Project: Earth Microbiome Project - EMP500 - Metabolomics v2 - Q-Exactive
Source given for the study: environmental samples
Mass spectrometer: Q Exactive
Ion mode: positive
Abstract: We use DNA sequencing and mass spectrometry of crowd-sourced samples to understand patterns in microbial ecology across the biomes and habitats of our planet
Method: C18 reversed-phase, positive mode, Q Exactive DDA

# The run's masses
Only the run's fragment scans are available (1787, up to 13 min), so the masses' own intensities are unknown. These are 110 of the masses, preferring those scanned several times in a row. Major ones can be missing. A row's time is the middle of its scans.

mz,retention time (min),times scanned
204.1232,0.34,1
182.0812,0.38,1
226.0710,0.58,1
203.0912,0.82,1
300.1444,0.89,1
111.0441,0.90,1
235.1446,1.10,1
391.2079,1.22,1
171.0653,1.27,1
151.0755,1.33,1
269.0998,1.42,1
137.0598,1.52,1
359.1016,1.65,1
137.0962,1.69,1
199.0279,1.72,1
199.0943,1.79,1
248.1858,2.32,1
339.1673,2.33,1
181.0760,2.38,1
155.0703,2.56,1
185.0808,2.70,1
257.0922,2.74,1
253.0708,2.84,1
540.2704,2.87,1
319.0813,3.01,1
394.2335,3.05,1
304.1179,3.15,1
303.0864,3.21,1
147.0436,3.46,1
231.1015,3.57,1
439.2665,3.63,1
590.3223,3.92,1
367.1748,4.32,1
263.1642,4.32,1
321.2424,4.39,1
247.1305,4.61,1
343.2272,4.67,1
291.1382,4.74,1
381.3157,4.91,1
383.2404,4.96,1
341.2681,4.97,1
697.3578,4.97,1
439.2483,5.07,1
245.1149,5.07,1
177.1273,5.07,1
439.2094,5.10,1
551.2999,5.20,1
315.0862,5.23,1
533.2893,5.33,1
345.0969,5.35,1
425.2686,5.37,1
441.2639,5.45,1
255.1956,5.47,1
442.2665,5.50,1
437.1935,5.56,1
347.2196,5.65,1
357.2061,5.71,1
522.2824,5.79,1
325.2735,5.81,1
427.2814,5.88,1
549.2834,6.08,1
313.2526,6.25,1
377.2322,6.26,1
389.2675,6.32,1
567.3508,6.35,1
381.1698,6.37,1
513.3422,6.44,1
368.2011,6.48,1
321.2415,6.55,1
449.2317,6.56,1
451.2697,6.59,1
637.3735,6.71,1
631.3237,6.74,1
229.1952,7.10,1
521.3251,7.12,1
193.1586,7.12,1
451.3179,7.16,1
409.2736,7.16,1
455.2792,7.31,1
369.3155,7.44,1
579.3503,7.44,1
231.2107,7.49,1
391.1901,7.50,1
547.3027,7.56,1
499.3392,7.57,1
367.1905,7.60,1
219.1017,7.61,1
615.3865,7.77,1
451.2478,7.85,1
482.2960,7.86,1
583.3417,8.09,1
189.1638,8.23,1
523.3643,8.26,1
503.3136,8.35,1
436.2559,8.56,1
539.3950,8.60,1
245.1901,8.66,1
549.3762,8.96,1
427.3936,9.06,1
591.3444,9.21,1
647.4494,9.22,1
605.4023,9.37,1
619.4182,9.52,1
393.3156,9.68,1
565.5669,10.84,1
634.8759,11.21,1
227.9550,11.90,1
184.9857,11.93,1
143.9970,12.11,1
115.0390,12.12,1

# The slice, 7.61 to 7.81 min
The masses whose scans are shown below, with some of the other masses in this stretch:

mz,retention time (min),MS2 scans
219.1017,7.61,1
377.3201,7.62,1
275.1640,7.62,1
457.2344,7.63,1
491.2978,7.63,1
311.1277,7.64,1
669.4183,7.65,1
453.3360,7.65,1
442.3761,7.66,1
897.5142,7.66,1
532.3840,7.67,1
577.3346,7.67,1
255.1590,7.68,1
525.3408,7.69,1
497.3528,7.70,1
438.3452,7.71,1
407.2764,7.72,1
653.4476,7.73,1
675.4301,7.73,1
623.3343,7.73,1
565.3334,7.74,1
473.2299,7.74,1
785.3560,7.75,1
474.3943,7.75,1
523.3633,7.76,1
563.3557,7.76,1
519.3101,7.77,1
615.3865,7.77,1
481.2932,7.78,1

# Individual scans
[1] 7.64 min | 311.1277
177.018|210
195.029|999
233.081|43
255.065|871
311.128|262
Ion formula probably C19H19O4+. May be an in-source fragment.
Fragment ions:
311.128 = precursor
255.065 = C15H11O4+
233.081 = C13H13O4+
177.018 = C9H5O4+

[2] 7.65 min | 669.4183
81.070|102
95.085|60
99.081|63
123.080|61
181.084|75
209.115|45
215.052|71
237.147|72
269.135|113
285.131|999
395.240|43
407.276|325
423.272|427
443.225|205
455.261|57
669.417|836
Ion formula probably C34H62NaO11+.
Fragment ions:
669.417 = precursor
455.261 = C22H40NaO8+
443.225 = C20H36NaO9+
423.272 = C22H40NaO6+
407.276 = C22H40NaO5+
395.240 = C20H36NaO6+
285.131 = C12H22NaO6+
269.135 = C12H22NaO5+
237.147 = C12H22NaO3+
215.052 = C7H12NaO6+
209.115 = C10H18NaO3+
181.084 = C8H14NaO3+
123.080 = C8H11O+
99.081 = C6H11O+
95.085 = C7H11+
81.070 = C6H9+

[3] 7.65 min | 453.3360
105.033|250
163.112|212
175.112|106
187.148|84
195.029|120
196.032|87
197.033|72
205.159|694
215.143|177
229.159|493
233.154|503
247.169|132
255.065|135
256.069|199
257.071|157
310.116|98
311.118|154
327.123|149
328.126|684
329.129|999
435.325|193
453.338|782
Composition C30H45O3+; not identified further.
Fragment ions:
453.338 = precursor
435.325 = C30H43O2+
247.169 = C16H23O2+
233.154 = C15H21O2+
229.159 = C16H21O+
215.143 = C15H19O+
205.159 = C14H21O+
187.148 = C14H19+
175.112 = C12H15O+
163.112 = C11H15O+
105.033 = C7H5O+

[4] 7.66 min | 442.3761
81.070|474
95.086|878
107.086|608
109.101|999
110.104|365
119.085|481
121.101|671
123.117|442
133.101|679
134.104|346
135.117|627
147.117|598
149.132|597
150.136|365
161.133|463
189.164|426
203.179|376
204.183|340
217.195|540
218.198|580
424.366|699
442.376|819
Composition C30H49O2+; not identified further. What was isolated is the M+1 isotope of that ion.

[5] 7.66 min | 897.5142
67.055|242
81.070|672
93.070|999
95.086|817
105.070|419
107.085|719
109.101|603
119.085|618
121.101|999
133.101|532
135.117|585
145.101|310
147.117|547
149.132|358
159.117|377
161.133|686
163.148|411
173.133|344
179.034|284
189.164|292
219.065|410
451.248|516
Fragments with one fitting formula: 163.148 C12H19+, 161.133 C12H17+, 159.117 C12H15+, 149.132 C11H17+, 147.117 C11H15+, 145.101 C11H13+, 119.085 C9H11+, 109.101 C8H13+, 107.085 C8H11+, 105.070 C8H9+, 95.086 C7H11+, 93.070 C7H9+, 81.070 C6H9+, 67.055 C5H7+.

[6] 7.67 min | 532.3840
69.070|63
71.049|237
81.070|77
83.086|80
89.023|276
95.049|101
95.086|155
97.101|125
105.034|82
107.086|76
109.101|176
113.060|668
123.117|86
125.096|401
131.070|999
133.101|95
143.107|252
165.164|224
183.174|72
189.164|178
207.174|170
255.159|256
Likely formula C28H50O8 ([M+NH4]+, ion C28H54NO8+).
Fragment ions:
255.159 = C14H23O4+
207.174 = C14H23O+
189.164 = C14H21+
183.174 = C12H23O+
165.164 = C12H21+
143.107 = C8H15O2+
131.070 = C6H11O3+
125.096 = C8H13O+
123.117 = C9H15+
113.060 = C6H9O2+
109.101 = C8H13+
107.086 = C8H11+
105.034 = C7H5O+
97.101 = C7H13+
95.086 = C7H11+
95.049 = C6H7O+
89.023 = C3H5O3+
83.086 = C6H11+
81.070 = C6H9+
71.049 = C4H7O+
69.070 = C5H9+

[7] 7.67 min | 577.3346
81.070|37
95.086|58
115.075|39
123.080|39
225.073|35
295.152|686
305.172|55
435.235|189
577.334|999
Ranked ion formulas (unconfirmed): C30H50NaO9+ 0.20. Fragments with one fitting formula: 123.080 C8H11O+, 115.075 C6H11O2+, 95.086 C7H11+, 81.070 C6H9+.

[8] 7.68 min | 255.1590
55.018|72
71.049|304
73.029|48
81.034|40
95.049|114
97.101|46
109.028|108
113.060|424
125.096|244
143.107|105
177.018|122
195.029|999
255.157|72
Composition C14H23O4+; not identified further.
Fragment ions:
255.157 = precursor
143.107 = C8H15O2+
125.096 = C8H13O+
113.060 = C6H9O2+
109.028 = C6H5O2+
97.101 = C7H13+
95.049 = C6H7O+
81.034 = C5H5O+
73.029 = C3H5O2+
71.049 = C4H7O+
55.018 = C3H3O+

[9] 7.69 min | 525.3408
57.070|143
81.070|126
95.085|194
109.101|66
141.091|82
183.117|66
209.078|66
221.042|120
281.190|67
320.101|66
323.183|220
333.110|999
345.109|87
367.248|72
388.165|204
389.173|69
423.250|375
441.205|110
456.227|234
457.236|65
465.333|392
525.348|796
Fragments with one fitting formula: 141.091 C8H13O2+, 109.101 C8H13+, 95.085 C7H11+, 81.070 C6H9+, 57.070 C4H9+.

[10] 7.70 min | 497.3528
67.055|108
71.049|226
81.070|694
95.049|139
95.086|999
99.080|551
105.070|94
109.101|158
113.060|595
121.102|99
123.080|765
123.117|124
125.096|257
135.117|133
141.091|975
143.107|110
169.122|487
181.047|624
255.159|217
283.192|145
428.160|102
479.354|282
Fragments with one fitting formula: 169.122 C10H17O2+, 143.107 C8H15O2+, 141.091 C8H13O2+, 125.096 C8H13O+, 123.117 C9H15+, 123.080 C8H11O+, 113.060 C6H9O2+, 109.101 C8H13+, 105.070 C8H9+, 99.080 C6H11O+, 95.086 C7H11+, 95.049 C6H7O+, 81.070 C6H9+, 71.049 C4H7O+.

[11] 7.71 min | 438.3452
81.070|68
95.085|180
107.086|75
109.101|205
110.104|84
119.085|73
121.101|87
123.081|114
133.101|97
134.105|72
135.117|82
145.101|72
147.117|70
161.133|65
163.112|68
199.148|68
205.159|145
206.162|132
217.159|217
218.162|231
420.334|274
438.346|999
Composition C30H45O2+; not identified further. What was isolated is the M+1 isotope of that ion.

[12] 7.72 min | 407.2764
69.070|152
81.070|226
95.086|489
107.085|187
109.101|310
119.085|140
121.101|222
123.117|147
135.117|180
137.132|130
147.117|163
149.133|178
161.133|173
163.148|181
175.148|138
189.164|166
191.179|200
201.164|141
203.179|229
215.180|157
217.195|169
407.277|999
Ion formula probably C22H40NaO5+.
Fragment ions:
407.277 = precursor
217.195 = C16H25+
215.180 = C16H23+
203.179 = C15H23+
201.164 = C15H21+
191.179 = C14H23+
189.164 = C14H21+
175.148 = C13H19+
163.148 = C12H19+
161.133 = C12H17+
149.133 = C11H17+
147.117 = C11H15+
137.132 = C10H17+
123.117 = C9H15+
119.085 = C9H11+
109.101 = C8H13+
107.085 = C8H11+
95.086 = C7H11+
81.070 = C6H9+
69.070 = C5H9+

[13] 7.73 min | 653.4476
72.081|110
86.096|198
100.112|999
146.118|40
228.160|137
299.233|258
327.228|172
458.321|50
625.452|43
Likely formula C34H60N4O8 ([M+H]+, ion C34H61N4O8+). Class: Peptidomimetics.
Possible structures for C34H60N4O8 [M+H]+ (probability):
CC(C)CC1NC(=O)C(C(C)C)NC(=O)C(C(C)C)OC(=O)C(CC(C)C)N(C)C(=O)C(C(C)C)NC(=O)C(CC(C)C)OC1=O 10%
Sporidesmolide II, CCC(C)C1N=C(O)C(C(C)C)OC(=O)C(CC(C)C)N(C)C(=O)C(C(C)C)N=C(O)C(C(C)C)OC(=O)C(CC(C)C)N=C1O 8%
not listed 82%
Fragment ions:
625.452 = C33H61N4O7+
458.321 = C23H44N3O6+
327.228 = C17H31N2O4+
299.233 = C16H31N2O3+
228.160 = C12H22NO3+
146.118 = C7H16NO2+
100.112 = C6H14N+
86.096 = C5H12N+
72.081 = C4H10N+

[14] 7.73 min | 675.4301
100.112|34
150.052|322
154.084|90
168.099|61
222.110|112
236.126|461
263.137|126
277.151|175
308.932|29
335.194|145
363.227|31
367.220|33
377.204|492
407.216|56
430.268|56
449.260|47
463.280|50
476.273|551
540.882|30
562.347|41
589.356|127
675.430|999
Elutes with scan 13, and the two masses fit one molecule, C34H60N4O8, as [M+H]+ there and [M+Na]+ here. So this ion is probably C34H60N4NaO8+.
Fragment ions:
675.430 = precursor
589.356 = C29H50N4NaO7+
562.347 = C28H49N3NaO7+
476.273 = C23H39N3NaO6+
463.280 = C25H39N2O6+
449.260 = C19H37N4O8+
430.268 = C22H37N3NaO4+
407.216 = C19H32N2NaO6+
367.220 = C17H32N2NaO5+
363.227 = C20H31N2O4+
335.194 = C16H28N2NaO4+
277.151 = C10H21N4O5+
263.137 = C12H20N2NaO3+
236.126 = C11H19NNaO3+
222.110 = C10H17NNaO3+
168.099 = C7H15NNaO2+
154.084 = C6H13NNaO2+
150.052 = C6H9NNaO2+
100.112 = C6H14N+

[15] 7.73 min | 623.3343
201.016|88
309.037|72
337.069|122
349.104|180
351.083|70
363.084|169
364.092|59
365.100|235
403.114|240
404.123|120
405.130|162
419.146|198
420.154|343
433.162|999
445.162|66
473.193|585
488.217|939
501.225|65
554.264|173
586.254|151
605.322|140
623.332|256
Likely formula C38H48O6 ([M+Na]+, ion C38H48NaO6+).
Fragment ions:
623.332 = precursor
605.322 = C38H46NaO5+
554.264 = C33H39NaO6+•
501.225 = C29H34NaO6+
488.217 = C28H33NaO6+•
473.193 = C27H30NaO6+
445.162 = C25H26NaO6+
433.162 = C24H26NaO6+
420.154 = C23H25NaO6+•
419.146 = C23H24NaO6+
405.130 = C22H22NaO6+
404.123 = C22H21NaO6+•
403.114 = C22H20NaO6+
365.100 = C19H18NaO6+
363.084 = C19H16NaO6+
351.083 = C18H16NaO6+
349.104 = C19H18NaO5+
309.037 = C15H10NaO6+
201.016 = C9H6NaO4+

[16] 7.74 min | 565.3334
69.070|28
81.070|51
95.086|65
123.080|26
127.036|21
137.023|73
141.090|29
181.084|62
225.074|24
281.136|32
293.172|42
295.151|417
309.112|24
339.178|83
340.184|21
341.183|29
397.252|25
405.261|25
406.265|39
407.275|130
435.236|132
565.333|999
Fragments with one fitting formula: 123.080 C8H11O+, 95.086 C7H11+, 81.070 C6H9+, 69.070 C5H9+.

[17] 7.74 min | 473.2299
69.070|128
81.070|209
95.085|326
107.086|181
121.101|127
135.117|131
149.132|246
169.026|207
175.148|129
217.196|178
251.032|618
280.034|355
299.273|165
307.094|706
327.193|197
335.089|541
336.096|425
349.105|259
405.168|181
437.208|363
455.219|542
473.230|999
Ranked ion formulas (unconfirmed): C23H38O8P+ 0.62; C28H34NaO5+ 0.25. Assuming C23H38O8P+: fragments: 455.219 C23H36O7P+, 437.208 C23H34O6P+, 405.168 C18H30O8P+, 349.105 C14H22O8P+, 335.089 C13H20O8P+, 327.193 C14H32O6P+, 307.094 C12H20O7P+, 299.273 C22H35+, 251.032 C8H12O7P+, 217.196 C16H25+, 175.148 C13H19+, 169.026 C4H10O5P+, 149.132 C11H17+, 107.086 C8H11+, 95.085 C7H11+, 81.070 C6H9+, 69.070 C5H9+. Precursor loses H2O to 455.219, 2 H2O to 437.208, C5H8 to 405.168.

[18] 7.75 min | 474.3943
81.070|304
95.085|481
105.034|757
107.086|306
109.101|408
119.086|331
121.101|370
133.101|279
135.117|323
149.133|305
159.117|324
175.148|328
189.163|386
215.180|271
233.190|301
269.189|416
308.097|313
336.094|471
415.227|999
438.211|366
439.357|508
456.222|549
Ion formula probably C30H52NO3+.
Possible structures for C30H48O3 [M+NH4]+ (probability):
Betulinic Acid, C=C(C)C1CCC2(C(=O)O)CCC3(C)C(CCC4C5(C)CCC(O)C(C)(C)C5CCC43C)C12 26%
niloticin, CC(CC(O)C1OC1(C)C)C1CCC2(C)C3=CCC4C(C)(C)C(=O)CCC4(C)C3CCC12C 6%
not listed 68%
Fragment ions:
439.357 = C30H47O2+
233.190 = C16H25O+
215.180 = C16H23+
189.163 = C14H21+
175.148 = C13H19+
159.117 = C12H15+
149.133 = C11H17+
119.086 = C9H11+
109.101 = C8H13+
107.086 = C8H11+
105.034 = C7H5O+
95.085 = C7H11+
81.070 = C6H9+

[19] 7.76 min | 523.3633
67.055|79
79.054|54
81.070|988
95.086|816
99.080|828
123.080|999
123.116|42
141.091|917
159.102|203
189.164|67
Ion formula probably C30H51O7+.
Fragment ions:
189.164 = C14H21+
159.102 = C8H15O3+
141.091 = C8H13O2+
123.116 = C9H15+
123.080 = C8H11O+
99.080 = C6H11O+
95.086 = C7H11+
81.070 = C6H9+
79.054 = C6H7+
67.055 = C5H7+

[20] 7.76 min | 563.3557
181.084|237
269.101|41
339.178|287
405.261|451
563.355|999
Likely formula C30H52O8 ([M+Na]+, ion C30H52NaO8+).
Fragment ions:
563.355 = precursor
405.261 = C22H38NaO5+
339.178 = C16H28NaO6+
269.101 = C13H17O6+
181.084 = C8H14NaO3+

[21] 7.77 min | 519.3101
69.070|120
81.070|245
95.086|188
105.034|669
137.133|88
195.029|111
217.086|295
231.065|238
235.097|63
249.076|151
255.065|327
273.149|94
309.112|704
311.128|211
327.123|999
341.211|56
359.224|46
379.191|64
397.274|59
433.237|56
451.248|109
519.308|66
Composition C33H43O5+; not identified further.
Fragment ions:
519.308 = precursor
451.248 = C28H35O5+
433.237 = C28H33O4+
397.274 = C26H37O3+
379.191 = C24H27O4+
341.211 = C22H29O3+
327.123 = C19H19O5+
311.128 = C19H19O4+
309.112 = C19H17O4+
273.149 = C17H21O3+
255.065 = C15H11O4+
249.076 = C13H13O5+
235.097 = C13H15O4+
231.065 = C13H11O4+
217.086 = C13H13O3+
195.029 = C9H7O5+
137.133 = C10H17+
105.034 = C7H5O+
95.086 = C7H11+
81.070 = C6H9+
69.070 = C5H9+

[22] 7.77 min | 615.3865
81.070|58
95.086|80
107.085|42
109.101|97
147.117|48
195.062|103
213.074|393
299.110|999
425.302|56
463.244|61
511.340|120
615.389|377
Ranked ion formulas (unconfirmed): C34H56NaO8+ 0.29. Fragments with one fitting formula: 109.101 C8H13+, 95.086 C7H11+, 81.070 C6H9+.

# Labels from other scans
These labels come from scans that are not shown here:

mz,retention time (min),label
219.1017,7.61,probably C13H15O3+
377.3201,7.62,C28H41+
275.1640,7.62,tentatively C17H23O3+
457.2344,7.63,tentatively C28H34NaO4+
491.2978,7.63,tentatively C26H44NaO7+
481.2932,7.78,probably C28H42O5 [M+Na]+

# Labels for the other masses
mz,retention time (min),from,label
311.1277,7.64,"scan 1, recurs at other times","tentatively C19H19O4+ (perhaps background, or a peak's tail)"
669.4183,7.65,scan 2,tentatively C34H62NaO11+
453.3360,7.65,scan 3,C30H45O3+
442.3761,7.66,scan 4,perhaps an isotope peak of C30H49O2+
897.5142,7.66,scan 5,not assigned
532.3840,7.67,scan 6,probably C28H50O8 [M+NH4]+
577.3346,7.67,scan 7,not assigned
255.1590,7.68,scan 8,C14H23O4+
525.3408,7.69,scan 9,not assigned
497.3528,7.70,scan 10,not assigned
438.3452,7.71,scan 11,perhaps an isotope peak of C30H45O2+
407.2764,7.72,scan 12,tentatively C22H40NaO5+
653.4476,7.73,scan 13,probably C34H60N4O8 [M+H]+
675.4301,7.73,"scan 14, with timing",probably [M+Na]+ of the molecule that gives 653.4476 (C34H60N4O8)
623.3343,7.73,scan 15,probably C38H48O6 [M+Na]+
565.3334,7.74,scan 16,not assigned
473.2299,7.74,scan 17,not assigned
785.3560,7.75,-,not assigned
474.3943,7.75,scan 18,tentatively C30H52NO3+
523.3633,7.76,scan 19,tentatively C30H51O7+
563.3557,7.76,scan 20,probably C30H52O8 [M+Na]+
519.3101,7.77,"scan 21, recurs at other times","C33H43O5+ (perhaps background, or a peak's tail)"
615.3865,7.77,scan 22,not assigned

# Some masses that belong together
- At 7.73 min, 2 masses probably come from one molecule, C34H60N4O8: 653.4476 [M+H]+ and 675.4301 [M+Na]+.